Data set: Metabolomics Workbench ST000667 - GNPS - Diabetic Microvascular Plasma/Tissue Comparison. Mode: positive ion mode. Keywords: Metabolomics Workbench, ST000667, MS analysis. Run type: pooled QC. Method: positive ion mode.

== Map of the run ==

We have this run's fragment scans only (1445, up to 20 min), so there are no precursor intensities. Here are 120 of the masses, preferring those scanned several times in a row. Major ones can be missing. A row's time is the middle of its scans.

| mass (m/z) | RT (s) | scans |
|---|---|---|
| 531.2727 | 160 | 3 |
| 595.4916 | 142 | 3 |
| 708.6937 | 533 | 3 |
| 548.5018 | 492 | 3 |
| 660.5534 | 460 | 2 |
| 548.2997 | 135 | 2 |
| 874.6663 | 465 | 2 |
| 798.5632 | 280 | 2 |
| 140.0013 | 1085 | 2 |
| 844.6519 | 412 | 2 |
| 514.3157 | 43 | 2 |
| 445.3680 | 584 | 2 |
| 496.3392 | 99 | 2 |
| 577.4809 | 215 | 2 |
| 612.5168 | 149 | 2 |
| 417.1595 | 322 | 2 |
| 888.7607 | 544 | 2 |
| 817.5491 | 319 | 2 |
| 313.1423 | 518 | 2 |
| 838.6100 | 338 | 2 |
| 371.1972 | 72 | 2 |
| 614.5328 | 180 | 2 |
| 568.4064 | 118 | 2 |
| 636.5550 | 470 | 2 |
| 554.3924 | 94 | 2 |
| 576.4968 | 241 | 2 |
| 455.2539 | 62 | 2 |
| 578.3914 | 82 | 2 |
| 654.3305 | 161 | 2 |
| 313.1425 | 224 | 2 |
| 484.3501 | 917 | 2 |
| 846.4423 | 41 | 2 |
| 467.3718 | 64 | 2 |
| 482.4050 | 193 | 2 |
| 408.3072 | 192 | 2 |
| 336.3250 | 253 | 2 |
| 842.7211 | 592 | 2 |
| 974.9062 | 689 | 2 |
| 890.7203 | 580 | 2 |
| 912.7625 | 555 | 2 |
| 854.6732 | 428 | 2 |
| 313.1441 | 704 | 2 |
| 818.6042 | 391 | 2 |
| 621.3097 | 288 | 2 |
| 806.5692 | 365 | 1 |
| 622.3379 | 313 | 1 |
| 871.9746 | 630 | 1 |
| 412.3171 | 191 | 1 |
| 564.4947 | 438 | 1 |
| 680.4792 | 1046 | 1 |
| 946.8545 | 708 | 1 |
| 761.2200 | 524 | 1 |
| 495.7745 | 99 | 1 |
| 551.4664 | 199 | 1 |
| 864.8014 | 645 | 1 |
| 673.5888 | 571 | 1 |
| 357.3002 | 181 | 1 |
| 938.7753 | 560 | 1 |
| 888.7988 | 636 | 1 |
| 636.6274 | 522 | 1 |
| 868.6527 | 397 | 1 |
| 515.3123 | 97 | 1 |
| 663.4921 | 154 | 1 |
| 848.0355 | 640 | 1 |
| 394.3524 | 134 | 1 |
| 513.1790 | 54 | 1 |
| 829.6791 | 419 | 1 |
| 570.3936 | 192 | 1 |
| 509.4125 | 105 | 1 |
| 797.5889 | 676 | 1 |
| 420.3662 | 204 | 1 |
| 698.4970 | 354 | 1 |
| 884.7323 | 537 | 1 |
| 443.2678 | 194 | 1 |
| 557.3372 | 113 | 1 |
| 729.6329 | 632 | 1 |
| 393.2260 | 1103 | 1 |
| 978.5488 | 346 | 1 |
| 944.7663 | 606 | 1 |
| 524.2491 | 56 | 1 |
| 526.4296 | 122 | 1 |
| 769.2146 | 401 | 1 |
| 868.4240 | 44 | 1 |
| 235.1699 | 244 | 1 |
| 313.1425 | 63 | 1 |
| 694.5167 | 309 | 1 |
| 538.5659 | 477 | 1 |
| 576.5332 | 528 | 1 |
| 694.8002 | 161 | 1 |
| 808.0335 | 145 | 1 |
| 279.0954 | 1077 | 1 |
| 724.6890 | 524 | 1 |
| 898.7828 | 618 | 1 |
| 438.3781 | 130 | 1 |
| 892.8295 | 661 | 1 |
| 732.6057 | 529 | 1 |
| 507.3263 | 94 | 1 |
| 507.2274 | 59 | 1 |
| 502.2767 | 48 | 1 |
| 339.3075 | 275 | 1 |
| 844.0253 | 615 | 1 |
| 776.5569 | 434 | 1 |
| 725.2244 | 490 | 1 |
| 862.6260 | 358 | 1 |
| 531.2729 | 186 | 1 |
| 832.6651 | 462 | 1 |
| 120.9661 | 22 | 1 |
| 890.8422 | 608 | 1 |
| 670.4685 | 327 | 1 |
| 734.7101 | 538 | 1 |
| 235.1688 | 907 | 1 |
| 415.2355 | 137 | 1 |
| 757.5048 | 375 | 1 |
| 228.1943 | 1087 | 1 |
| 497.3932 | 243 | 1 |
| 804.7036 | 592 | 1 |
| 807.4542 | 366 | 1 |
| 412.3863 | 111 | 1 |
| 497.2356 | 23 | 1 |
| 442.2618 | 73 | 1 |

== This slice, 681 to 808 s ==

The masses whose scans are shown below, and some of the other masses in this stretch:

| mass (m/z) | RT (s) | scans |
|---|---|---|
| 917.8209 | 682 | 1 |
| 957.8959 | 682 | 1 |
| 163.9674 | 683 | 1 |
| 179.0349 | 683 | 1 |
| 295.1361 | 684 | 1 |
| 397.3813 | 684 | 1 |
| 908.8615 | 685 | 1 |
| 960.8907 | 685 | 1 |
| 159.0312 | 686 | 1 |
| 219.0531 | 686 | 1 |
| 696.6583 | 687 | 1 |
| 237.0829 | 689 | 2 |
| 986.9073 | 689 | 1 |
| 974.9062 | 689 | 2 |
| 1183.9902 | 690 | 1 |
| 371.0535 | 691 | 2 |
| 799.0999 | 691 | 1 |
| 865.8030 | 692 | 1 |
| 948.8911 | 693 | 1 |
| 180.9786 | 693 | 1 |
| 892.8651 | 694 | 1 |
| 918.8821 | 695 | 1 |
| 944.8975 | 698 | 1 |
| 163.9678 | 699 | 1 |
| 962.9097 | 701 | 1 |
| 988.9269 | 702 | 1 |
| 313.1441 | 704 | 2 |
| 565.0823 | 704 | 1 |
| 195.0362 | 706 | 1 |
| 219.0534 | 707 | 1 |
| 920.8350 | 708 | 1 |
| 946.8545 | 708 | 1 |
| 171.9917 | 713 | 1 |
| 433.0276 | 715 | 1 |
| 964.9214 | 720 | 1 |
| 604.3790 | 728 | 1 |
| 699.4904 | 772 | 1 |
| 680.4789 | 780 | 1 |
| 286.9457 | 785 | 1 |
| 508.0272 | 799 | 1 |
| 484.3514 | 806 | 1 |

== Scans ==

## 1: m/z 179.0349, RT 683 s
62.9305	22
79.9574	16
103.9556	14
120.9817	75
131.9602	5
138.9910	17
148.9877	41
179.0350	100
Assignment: Probably not a sample metabolite as such: iron adduct ion, FeC3H13N3O2+. Estimated probability 0.79.

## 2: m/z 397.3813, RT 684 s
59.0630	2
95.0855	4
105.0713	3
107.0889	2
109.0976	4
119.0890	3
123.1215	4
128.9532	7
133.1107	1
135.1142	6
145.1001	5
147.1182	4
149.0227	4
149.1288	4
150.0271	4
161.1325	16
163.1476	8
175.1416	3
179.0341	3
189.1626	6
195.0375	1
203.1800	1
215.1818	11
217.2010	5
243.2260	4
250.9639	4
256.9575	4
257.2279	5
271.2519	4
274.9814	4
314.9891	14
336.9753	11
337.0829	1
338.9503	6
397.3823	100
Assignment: Ion formula probably C29H49+.

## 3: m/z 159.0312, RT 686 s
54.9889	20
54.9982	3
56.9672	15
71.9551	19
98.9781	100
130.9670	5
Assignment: Likely inorganic or metal-containing ion. Estimated probability 0.80.

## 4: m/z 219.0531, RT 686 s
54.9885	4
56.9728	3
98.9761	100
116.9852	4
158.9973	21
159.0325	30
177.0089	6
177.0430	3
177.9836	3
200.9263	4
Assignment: Likely metal adduct ion. Estimated probability 0.60.

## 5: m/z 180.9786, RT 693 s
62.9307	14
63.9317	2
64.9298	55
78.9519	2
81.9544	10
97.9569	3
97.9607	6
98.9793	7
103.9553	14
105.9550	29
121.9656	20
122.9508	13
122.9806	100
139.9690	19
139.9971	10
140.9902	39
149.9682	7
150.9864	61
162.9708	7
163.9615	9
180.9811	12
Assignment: Likely inorganic or metal-containing ion. Estimated probability 0.80.

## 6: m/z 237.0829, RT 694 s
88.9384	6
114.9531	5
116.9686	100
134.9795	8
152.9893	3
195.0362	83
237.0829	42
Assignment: Likely inorganic or metal-containing ion. Estimated probability 0.93.

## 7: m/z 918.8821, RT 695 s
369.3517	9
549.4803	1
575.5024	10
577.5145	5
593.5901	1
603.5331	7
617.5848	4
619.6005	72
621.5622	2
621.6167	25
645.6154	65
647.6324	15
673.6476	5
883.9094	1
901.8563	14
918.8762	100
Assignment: Formula: undetermined. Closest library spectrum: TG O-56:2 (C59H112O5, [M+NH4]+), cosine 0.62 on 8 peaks; too weak to name it.

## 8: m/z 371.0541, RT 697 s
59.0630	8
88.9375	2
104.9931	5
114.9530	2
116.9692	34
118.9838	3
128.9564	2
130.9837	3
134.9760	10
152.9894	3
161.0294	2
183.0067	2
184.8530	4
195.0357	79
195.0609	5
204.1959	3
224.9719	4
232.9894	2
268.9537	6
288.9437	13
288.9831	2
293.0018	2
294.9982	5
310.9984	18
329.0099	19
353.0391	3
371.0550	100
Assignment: Likely metal adduct ion. Estimated probability 0.78.

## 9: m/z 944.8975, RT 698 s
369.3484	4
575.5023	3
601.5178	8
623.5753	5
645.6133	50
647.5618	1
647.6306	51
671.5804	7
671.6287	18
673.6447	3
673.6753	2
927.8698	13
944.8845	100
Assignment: Ion formula probably C61H118NO5+. Another ion of the same compound would help confirm this.

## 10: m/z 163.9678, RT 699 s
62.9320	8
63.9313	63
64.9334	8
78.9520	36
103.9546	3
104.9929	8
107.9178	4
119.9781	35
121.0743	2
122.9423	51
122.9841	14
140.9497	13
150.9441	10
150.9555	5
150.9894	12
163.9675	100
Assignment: Likely inorganic or metal-containing ion. Estimated probability 0.80.

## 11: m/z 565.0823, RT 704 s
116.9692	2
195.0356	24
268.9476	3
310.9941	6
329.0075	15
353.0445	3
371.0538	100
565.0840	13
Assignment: Formula candidates: C16H27N2O16P2+ 0.44. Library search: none.

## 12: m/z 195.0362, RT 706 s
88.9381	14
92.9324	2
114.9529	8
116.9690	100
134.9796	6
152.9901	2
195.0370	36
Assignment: Likely inorganic or metal-containing ion. Estimated probability 0.80.

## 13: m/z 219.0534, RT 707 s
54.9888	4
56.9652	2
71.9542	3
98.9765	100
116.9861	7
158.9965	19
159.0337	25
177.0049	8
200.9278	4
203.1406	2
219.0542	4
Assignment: Likely metal adduct ion. Estimated probability 0.60.

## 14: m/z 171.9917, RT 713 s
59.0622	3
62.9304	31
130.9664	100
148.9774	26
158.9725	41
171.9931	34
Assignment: Likely inorganic or metal-containing ion. Estimated probability 0.80.

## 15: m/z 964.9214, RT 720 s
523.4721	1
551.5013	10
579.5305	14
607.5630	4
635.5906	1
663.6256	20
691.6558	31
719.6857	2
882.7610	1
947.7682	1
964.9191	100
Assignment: Level 3: TG 58:0 | C61H118O6 | [M+NH4]+. Only the total of carbons and double bonds is known.

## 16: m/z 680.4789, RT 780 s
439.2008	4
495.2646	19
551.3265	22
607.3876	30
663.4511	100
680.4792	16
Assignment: Ion formula probably C42H67NO4P+. The call may need more than this one scan.

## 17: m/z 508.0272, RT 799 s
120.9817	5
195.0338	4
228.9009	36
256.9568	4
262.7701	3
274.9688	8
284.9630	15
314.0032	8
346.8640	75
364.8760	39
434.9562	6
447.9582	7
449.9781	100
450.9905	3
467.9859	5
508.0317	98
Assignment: Likely inorganic or metal-containing ion. Estimated probability 0.80.

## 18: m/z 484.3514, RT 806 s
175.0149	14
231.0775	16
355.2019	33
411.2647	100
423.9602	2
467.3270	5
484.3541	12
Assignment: Formula candidates: C29H46N3O3+ 0.77. The first would be C29H45N3O3 as [M+H]+. If C29H46N3O3+: fragment formulas: 467.3270 C29H43N2O3+, 411.2647 C25H35N2O3+, 355.2019 C21H27N2O3+, 231.0775 C12H11N2O3+. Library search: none.

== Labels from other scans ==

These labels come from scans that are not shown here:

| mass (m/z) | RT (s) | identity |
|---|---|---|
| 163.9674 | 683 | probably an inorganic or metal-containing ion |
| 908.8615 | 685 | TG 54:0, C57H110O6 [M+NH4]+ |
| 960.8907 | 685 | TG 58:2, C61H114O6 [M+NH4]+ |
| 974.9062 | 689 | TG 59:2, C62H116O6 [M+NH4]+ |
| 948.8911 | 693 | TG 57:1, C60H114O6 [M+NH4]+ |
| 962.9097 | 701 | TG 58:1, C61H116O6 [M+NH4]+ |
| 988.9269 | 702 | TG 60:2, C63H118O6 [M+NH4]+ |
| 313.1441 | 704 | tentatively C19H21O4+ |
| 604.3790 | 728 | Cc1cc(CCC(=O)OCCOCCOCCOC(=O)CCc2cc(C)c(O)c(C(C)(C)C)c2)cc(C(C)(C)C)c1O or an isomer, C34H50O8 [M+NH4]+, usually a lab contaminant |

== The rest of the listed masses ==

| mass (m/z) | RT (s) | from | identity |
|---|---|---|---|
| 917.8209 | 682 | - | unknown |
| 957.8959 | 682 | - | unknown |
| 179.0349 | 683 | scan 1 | probably an iron adduct ion |
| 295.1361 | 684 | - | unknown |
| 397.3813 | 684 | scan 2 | tentatively C29H49+ |
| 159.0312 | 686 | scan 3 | probably an inorganic or metal-containing ion |
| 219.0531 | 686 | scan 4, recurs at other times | probably a metal adduct ion (perhaps background, or a peak's tail) |
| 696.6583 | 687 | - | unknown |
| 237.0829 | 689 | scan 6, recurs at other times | probably an inorganic or metal-containing ion (perhaps background, or a peak's tail) |
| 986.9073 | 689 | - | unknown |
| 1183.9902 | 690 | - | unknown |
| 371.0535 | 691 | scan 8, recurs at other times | probably a metal adduct ion (perhaps background, or a peak's tail) |
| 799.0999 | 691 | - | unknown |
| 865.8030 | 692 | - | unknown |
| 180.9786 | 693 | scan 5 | probably an inorganic or metal-containing ion |
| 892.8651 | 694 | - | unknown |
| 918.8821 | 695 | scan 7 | unknown |
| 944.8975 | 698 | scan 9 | tentatively C61H118NO5+ |
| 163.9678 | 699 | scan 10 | probably an inorganic or metal-containing ion |
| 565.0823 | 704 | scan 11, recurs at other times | unknown (perhaps background, or a peak's tail) |
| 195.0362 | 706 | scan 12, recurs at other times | probably an inorganic or metal-containing ion (perhaps background, or a peak's tail) |
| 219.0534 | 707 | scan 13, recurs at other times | probably a metal adduct ion (perhaps background, or a peak's tail) |
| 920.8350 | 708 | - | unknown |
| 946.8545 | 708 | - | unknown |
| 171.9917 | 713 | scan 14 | probably an inorganic or metal-containing ion |
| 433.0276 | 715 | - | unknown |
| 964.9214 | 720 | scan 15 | TG 58:0, C61H118O6 [M+NH4]+ |
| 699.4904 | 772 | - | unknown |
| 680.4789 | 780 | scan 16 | tentatively C42H67NO4P+ |
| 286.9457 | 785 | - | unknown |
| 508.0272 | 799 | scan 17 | probably an inorganic or metal-containing ion |
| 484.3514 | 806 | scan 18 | unknown |